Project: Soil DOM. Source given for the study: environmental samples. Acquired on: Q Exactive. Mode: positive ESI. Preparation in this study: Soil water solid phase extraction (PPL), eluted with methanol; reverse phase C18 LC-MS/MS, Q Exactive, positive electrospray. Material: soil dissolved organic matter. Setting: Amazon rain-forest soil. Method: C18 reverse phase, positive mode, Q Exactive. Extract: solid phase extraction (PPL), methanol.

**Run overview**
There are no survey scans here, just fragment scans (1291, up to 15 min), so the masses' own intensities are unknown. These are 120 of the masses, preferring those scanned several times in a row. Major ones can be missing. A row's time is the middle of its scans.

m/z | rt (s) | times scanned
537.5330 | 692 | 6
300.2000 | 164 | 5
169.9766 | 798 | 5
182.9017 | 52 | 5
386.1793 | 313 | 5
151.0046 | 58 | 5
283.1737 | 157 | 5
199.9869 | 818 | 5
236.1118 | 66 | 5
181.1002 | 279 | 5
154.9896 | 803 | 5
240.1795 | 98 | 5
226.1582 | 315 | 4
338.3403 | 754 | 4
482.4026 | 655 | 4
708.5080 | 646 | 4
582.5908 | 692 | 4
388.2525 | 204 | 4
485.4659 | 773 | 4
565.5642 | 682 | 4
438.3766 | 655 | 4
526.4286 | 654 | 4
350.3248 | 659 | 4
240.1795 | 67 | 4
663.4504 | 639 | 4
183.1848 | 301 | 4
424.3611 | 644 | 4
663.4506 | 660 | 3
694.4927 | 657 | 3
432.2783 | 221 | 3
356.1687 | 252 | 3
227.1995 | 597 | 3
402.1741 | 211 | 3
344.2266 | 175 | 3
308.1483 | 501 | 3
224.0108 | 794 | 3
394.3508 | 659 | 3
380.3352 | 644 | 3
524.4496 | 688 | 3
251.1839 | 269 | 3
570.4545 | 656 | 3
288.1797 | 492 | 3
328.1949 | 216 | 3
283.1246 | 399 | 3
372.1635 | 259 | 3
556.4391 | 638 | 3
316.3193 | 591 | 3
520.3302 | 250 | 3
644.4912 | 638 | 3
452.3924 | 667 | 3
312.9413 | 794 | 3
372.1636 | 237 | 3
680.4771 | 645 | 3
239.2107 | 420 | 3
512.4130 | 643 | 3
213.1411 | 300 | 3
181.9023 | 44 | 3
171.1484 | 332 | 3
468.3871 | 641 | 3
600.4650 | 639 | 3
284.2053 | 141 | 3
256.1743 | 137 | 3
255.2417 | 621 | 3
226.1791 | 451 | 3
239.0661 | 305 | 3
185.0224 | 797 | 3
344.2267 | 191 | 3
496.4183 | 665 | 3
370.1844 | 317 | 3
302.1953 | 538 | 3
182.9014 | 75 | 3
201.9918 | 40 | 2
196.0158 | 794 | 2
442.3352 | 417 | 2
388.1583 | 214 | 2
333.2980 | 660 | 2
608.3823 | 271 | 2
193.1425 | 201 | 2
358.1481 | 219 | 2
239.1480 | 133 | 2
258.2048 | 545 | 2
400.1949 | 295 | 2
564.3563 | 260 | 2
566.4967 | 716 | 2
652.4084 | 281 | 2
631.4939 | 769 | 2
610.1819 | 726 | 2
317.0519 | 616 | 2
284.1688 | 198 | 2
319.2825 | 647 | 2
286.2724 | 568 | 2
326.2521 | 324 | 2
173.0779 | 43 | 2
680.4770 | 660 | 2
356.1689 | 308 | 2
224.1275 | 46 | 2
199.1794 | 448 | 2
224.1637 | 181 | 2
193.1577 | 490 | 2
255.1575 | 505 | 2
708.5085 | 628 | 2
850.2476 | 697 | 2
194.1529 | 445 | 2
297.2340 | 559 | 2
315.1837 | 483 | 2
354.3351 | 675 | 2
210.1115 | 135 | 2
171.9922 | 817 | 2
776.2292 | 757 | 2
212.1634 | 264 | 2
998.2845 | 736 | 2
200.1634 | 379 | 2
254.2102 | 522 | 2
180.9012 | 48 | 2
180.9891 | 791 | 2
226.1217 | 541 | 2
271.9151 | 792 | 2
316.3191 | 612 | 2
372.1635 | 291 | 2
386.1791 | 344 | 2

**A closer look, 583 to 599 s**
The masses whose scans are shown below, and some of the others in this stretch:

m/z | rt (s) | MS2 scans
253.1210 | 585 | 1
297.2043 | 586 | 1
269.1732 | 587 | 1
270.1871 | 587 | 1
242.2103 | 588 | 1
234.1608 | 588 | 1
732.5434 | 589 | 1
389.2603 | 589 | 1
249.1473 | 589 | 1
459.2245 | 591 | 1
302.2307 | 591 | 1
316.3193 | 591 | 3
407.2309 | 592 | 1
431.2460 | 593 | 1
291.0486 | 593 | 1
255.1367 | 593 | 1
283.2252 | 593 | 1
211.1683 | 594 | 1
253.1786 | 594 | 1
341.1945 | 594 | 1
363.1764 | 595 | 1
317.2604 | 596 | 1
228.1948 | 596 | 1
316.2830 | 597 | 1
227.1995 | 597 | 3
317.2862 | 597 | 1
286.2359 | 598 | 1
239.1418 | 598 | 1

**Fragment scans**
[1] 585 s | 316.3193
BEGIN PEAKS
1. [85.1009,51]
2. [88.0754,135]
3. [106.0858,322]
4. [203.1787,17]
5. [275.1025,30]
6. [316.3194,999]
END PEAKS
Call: Ion formula C19H42NO2+; adduct and structure open. Confidence 1.00.
Peaks:
316.3194: precursor
85.1009: C6H13+

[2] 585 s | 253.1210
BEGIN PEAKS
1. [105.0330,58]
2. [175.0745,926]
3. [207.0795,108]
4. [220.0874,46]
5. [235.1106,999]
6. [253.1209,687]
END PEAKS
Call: C17H17O2+; most likely C17H16O2 as [M+H]+. No structure assigned. Confidence 0.99.
Peaks:
253.1209: precursor
235.1106: C17H15O+ loss of H2O
207.0795: C15H11O+ loss of C2H6O
175.0745: C11H11O2+ loss of C6H6
105.0330: C7H5O+

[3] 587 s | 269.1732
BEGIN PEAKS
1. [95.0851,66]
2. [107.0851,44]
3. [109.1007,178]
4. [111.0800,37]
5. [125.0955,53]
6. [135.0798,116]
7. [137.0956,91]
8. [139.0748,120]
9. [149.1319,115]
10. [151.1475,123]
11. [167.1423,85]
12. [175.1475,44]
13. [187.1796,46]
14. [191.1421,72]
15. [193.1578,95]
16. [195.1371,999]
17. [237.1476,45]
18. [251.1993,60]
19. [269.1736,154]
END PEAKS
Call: C15H25O4+; most likely C15H24O4 as [M+H]+. No structure assigned. Confidence 0.91.
Peaks:
269.1736: precursor
237.1476: C14H21O3+ loss of CH4O
195.1371: C12H19O2+ loss of C3H6O2
193.1578: C13H21O+ loss of C2H4O3
191.1421: C13H19O+ loss of C2H6O3
175.1475: C13H19+ loss of C2H6O4
167.1423: C11H19O+
151.1475: C11H19+
149.1319: C11H17+
139.0748: C8H11O2+
137.0956: C9H13O+
135.0798: C9H11O+
125.0955: C8H13O+
109.1007: C8H13+
107.0851: C8H11+
95.0851: C7H11+

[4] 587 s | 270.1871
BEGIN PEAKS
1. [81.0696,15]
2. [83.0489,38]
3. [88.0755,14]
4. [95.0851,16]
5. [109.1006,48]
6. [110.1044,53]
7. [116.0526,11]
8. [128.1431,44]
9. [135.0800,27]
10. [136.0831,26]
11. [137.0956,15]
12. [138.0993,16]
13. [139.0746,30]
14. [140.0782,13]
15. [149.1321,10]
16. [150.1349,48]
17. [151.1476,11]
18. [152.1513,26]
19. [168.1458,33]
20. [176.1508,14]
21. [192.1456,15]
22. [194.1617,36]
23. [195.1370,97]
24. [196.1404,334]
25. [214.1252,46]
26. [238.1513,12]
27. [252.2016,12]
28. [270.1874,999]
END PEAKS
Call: Neutral losses: C4H8 to 214.1252. By mass alone: 128.1431 C8H18N+, 109.1006 C8H13+, 83.0489 C5H7O+.

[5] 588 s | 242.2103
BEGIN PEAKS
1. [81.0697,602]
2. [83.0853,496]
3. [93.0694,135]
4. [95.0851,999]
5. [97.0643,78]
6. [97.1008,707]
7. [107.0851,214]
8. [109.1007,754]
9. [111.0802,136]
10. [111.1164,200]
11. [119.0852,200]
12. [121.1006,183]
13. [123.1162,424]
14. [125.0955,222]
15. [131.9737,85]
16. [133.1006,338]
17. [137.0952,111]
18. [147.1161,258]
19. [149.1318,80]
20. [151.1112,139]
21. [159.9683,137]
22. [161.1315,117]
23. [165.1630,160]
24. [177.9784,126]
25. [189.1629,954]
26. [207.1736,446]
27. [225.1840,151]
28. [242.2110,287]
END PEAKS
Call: Ion formula C14H28NO2+; adduct and structure open. Confidence 1.00.
Peaks:
242.2110: precursor
225.1840: C14H25O2+ loss of NH3
207.1736: C14H23O+ loss of H2O + NH3
189.1629: C14H21+ loss of 2 H2O + NH3
165.1630: C12H21+ loss of C2H7NO2
161.1315: C12H17+
149.1318: C11H17+
147.1161: C11H15+
133.1006: C10H13+
125.0955: C8H13O+
123.1162: C9H15+
121.1006: C9H13+
119.0852: C9H11+
111.1164: C8H15+
111.0802: C7H11O+
109.1007: C8H13+
107.0851: C8H11+
97.1008: C7H13+
97.0643: C6H9O+
95.0851: C7H11+
93.0694: C7H9+
83.0853: C6H11+
81.0697: C6H9+

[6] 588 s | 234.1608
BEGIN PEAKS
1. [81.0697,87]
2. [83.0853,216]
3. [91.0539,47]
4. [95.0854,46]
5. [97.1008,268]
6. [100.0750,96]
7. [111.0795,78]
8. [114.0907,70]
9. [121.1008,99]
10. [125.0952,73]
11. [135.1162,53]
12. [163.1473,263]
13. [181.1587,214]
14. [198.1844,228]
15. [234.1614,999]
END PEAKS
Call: Tentatively 12-chlorododecanamide, NC(=O)CCCCCCCCCCCCl or a related isomer (C12H24ClNO, [M+H]+). Confidence 0.64.
Peaks:
234.1614: precursor
198.1844: C12H24NO+ loss of HCl
125.0952: C8H13O+
121.1008: C9H13+
114.0907: C6H12NO+
111.0795: C7H11O+
100.0750: C5H10NO+
97.1008: C7H13+
95.0854: C7H11+
83.0853: C6H11+
81.0697: C6H9+

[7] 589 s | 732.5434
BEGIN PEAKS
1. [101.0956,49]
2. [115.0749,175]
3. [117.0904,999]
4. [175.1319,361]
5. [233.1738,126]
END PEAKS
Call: Likely PPG (12), CC(O)COC(C)COC(C)COC(C)COC(C)COC(C)COC(C)COC(C)COC(C)COC(C)COC(C)COC(C)CO (C36H74O13, [M+NH4]+). Confidence 0.88. Likely class: Organooxygen compounds.
Peaks:
233.1738: C12H25O4+
175.1319: C9H19O3+
117.0904: C6H13O2+
115.0749: C6H11O2+
101.0956: C6H13O+
Possible structures for C36H74O13 [M+NH4]+ (probability):
PPG (12), CC(O)COC(C)COC(C)COC(C)COC(C)COC(C)COC(C)COC(C)COC(C)COC(C)COC(C)COC(C)CO (0.88)
something else (0.12)

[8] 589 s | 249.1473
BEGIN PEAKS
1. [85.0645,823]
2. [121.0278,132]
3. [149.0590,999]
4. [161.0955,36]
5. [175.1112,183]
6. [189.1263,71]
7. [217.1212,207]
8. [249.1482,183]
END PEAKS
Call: Ion formula C15H21O3+; adduct and structure open. Confidence 1.00.
Peaks:
249.1482: precursor
217.1212: C14H17O2+ loss of CH4O
189.1263: C13H17O+ loss of C2H4O2
175.1112: C12H15O+ loss of C3H6O2
149.0590: C9H9O2+
121.0278: C7H5O2+
85.0645: C5H9O+

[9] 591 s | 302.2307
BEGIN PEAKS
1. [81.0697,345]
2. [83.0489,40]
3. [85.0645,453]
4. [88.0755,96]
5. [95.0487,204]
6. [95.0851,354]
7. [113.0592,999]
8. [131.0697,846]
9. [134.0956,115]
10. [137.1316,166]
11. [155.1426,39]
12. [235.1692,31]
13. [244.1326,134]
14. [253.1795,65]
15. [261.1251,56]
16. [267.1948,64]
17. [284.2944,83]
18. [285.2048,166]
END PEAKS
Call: Ion formula C16H32NO4+; adduct and structure open. Confidence 1.00.
Peaks:
285.2048: C16H29O4+ loss of NH3
267.1948: C16H27O3+ loss of H2O + NH3
253.1795: C15H25O3+
137.1316: C10H17+
131.0697: C6H11O3+
113.0592: C6H9O2+
95.0851: C7H11+
95.0487: C6H7O+
85.0645: C5H9O+
83.0489: C5H7O+
81.0697: C6H9+

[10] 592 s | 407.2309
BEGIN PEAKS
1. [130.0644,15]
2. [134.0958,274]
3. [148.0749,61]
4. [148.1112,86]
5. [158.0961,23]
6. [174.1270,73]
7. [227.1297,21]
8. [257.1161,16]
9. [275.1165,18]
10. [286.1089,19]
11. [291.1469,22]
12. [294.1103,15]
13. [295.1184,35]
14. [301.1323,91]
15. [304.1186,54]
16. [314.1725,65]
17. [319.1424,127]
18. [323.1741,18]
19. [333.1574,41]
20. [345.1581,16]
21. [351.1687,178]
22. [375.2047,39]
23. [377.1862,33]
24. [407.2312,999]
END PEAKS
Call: C25H31N2O3+; most likely C25H30N2O3 as [M+H]+. No structure assigned. Confidence 0.82.
Peaks:
407.2312: precursor
375.2047: C24H27N2O2+ loss of CH4O
351.1687: C21H23N2O3+ loss of C4H8
345.1581: C22H21N2O2+
333.1574: C21H21N2O2+ loss of C4H10O
323.1741: C20H23N2O2+ loss of C5H8O
319.1424: C20H19N2O2+ loss of C5H12O
304.1186: C19H16N2O2+•
295.1184: C18H17NO3+•
294.1103: C18H16NO3+
275.1165: C18H15N2O+
257.1161: C16H17O3+
174.1270: C12H16N+
158.0961: C11H12N+
148.1112: C10H14N+
148.0749: C9H10NO+
134.0958: C9H12N+
130.0644: C9H8N+

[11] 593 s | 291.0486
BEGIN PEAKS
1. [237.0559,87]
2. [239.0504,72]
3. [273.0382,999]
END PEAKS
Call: Best ion formula, uncertain: C14H11O7+. Confidence 0.66.
Peaks:
273.0382: C14H9O6+ loss of H2O

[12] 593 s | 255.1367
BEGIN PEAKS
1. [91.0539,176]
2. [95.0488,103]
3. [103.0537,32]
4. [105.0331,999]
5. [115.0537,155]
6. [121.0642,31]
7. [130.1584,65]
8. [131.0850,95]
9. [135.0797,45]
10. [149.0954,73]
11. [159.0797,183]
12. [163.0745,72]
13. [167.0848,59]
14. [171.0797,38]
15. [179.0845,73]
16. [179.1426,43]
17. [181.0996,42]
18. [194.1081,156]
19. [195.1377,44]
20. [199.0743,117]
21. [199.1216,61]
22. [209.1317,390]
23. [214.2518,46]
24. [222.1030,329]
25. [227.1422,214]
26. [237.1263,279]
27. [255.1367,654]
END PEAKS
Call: Ion formula C17H19O2+; adduct and structure open. Confidence 1.00.
Peaks:
255.1367: precursor
237.1263: C17H17O+ loss of H2O
227.1422: C16H19O+ loss of CO
222.1030: C16H14O+•
209.1317: C16H17+ loss of CH2O2
199.0743: C13H11O2+ loss of C4H8
194.1081: C15H14+•
181.0996: C14H13+ loss of C3H6O2
179.0845: C14H11+ loss of C3H8O2
167.0848: C13H11+ loss of C4H8O2
163.0745: C10H11O2+ loss of C7H8
159.0797: C11H11O+ loss of C6H8O
149.0954: C10H13O+
135.0797: C9H11O+
131.0850: C10H11+
115.0537: C9H7+
105.0331: C7H5O+
95.0488: C6H7O+
91.0539: C7H7+

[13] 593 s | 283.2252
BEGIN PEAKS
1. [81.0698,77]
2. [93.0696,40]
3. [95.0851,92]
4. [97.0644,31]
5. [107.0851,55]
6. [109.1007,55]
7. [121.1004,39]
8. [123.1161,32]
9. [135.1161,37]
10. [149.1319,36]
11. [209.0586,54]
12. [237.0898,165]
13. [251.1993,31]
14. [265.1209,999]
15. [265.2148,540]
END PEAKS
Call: Ion formula C17H31O3+; adduct and structure open. Much of the strong signal is not assigned to this ion.

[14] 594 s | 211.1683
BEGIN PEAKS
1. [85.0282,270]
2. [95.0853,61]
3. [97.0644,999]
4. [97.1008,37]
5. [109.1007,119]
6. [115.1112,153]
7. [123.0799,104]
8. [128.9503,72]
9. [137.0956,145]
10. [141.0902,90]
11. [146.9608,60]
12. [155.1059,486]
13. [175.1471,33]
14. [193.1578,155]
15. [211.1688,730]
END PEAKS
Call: Ion formula C13H23O2+; adduct and structure open. Confidence 1.00.
Peaks:
211.1688: precursor
193.1578: C13H21O+ loss of H2O
155.1059: C9H15O2+ loss of C4H8
141.0902: C8H13O2+ loss of C5H10
137.0956: C9H13O+ loss of C4H10O
123.0799: C8H11O+ loss of C5H12O
115.1112: C7H15O+ loss of C6H8O
109.1007: C8H13+
97.0644: C6H9O+
95.0853: C7H11+
85.0282: C4H5O2+

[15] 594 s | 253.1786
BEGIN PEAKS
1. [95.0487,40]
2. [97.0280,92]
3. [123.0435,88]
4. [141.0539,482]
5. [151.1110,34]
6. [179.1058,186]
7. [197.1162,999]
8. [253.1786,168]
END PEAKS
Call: C15H25O3+; most likely C15H24O3 as [M+H]+. No structure assigned. Confidence 0.94.
Peaks:
253.1786: precursor
197.1162: C11H17O3+ loss of C4H8
179.1058: C11H15O2+ loss of C4H10O
141.0539: C7H9O3+
123.0435: C7H7O2+
97.0280: C5H5O2+
95.0487: C6H7O+
Possible structures for C15H24O3 [M+H]+ (probability):
5,7-ditert-butyl-8-oxabicyclo[3.2.1]octane-3,6-dione, CC(C)(C)C1C(=O)C2(C(C)(C)C)CC(=O)CC1O2 (0.09)
CC(C)(C)CC(=O)C=CC=CC(=O)OC(C)(C)C (in silico) (0.04)
something else (0.87)

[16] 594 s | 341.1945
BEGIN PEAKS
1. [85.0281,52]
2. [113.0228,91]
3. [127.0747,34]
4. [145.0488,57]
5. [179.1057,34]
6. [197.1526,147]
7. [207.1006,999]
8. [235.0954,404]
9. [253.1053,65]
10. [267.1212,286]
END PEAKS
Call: C18H29O6+; most likely C18H28O6 as [M+H]+. No structure assigned. Confidence 0.90.
Peaks:
267.1212: C14H19O5+ loss of C4H10O
253.1053: C13H17O5+ loss of C5H12O
207.1006: C12H15O3+
197.1526: C12H21O2+
145.0488: C6H9O4+
113.0228: C5H5O3+
85.0281: C4H5O2+

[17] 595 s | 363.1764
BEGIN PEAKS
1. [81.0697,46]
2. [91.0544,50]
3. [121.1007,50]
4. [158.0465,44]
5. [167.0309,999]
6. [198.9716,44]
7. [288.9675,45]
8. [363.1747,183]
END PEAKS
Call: Comes out with scan 16, and the two masses fit one molecule, C18H28O6, as [M+H]+ there and [M+Na]+ here. So this ion is probably C18H28NaO6+.
Peaks:
363.1747: precursor
167.0309: C6H8NaO4+
121.1007: C9H13+
91.0544: C7H7+
81.0697: C6H9+
Possible structures for C18H28O6 [M+Na]+ (probability):
[3-(1,1-diethoxyheptyl)-2-hydroxyphenyl] hydrogen carbonate, CCCCCCC(OCC)(OCC)c1cccc(OC(=O)O)c1O (0.14)
OC1OC2COC3(CCCCC3)OC2C2OC3(CCCCC3)OC12 (0.08)
OC1C2OC3(CCCCC3)OC2C(O)C2OC3(CCCCC3)OC12 (0.05)
OC1C(O)C2OC3(CCCCC3)OC2C2OC3(CCCCC3)OC12 (0.04)
something else (0.69)

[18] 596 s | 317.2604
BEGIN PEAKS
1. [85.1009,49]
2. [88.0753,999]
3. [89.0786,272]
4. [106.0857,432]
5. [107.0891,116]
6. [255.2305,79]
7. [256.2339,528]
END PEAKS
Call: By mass alone: 106.0857 C4H12NO2+, 88.0753 C4H10NO+.

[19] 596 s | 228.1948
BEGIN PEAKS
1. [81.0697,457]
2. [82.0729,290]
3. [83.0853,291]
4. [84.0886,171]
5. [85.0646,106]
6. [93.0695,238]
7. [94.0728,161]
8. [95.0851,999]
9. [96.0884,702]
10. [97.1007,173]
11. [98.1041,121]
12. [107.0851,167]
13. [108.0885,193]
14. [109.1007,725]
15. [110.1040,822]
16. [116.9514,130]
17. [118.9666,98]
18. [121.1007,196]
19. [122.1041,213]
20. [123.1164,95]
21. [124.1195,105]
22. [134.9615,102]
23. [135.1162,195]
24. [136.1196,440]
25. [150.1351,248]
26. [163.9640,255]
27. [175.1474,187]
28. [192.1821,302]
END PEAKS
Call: By mass alone: 123.1164 C9H15+, 109.1007 C8H13+, 97.1007 C7H13+, 95.0851 C7H11+, 85.0646 C5H9O+, 83.0853 C6H11+, 81.0697 C6H9+.

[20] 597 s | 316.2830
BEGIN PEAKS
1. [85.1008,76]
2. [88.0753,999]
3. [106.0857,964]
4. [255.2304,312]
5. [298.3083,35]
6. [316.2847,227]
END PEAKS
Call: [M+H]+ of C18H37NO3; probably N,N-bis(2-hydroxyethyl)tetradecanamide, CCCCCCCCCCCCCC(=O)N(CCO)CCO or a near isomer. Confidence 0.73. Likely class: Fatty Acyls.
Peaks:
316.2847: precursor
255.2304: C16H31O2+ loss of C2H7NO
106.0857: C4H12NO2+
88.0753: C4H10NO+
85.1008: C6H13+

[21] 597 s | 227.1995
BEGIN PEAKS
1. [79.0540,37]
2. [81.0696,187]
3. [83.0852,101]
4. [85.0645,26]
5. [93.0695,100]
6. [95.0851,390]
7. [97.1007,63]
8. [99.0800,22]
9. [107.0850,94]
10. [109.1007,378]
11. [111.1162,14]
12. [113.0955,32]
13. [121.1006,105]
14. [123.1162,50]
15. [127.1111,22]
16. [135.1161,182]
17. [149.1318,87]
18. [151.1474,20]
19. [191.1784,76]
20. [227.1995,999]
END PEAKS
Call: Ion formula C14H27O2+; adduct and structure open. Confidence 1.00.
Peaks:
227.1995: precursor
191.1784: C14H23+ loss of 2 H2O
151.1474: C11H19+ loss of C3H8O2
149.1318: C11H17+
127.1111: C8H15O+
123.1162: C9H15+
121.1006: C9H13+
113.0955: C7H13O+
109.1007: C8H13+
107.0850: C8H11+
99.0800: C6H11O+
97.1007: C7H13+
95.0851: C7H11+
93.0695: C7H9+
85.0645: C5H9O+
83.0852: C6H11+
81.0696: C6H9+
79.0540: C6H7+

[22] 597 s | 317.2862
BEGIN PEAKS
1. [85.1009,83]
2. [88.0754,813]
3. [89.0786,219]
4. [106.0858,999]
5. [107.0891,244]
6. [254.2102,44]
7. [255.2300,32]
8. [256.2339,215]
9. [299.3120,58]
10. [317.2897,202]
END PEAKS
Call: Best ion formula, uncertain: C18H38NO3+. The selected precursor is its M+1 isotope peak. Confidence 0.77.

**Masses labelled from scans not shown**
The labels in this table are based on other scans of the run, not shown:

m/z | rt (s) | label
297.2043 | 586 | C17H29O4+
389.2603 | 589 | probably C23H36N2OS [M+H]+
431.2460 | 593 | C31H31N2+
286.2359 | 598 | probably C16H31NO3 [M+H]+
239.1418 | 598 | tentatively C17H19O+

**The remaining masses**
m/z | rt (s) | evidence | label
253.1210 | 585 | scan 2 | probably C17H16O2 [M+H]+
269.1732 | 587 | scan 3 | probably C15H24O4 [M+H]+
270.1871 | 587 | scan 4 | not assigned
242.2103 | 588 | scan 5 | C14H28NO2+
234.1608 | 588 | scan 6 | tentatively 12-chlorododecanamide or an isomer, C12H24ClNO [M+H]+
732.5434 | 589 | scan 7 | likely PPG (12), C36H74O13 [M+NH4]+, usually a lab contaminant
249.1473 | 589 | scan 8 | C15H21O3+
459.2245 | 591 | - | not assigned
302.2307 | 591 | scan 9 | C16H32NO4+
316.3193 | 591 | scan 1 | C19H42NO2+
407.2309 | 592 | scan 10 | probably C25H30N2O3 [M+H]+
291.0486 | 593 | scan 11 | tentatively C14H11O7+
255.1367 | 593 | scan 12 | C17H19O2+
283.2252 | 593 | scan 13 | probably C17H31O3+ (the spectrum may be mixed)
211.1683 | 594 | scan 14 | C13H23O2+
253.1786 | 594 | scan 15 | probably C15H24O3 [M+H]+
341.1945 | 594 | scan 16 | probably C18H28O6 [M+H]+
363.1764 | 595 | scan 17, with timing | probably [M+Na]+ of the molecule that gives 341.1945 (C18H28O6)
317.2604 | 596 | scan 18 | not assigned
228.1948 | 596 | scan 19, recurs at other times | not assigned (perhaps background, or a peak's tail)
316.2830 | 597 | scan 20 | likely N,N-bis(2-hydroxyethyl)tetradecanamide or an isomer, C18H37NO3 [M+H]+, usually a lab contaminant
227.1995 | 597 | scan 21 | C14H27O2+
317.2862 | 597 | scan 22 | perhaps an isotope peak of C18H38NO3+

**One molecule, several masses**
- At 594 s, 2 masses probably come from one molecule, C18H28O6: 341.1945 [M+H]+ and 363.1764 [M+Na]+.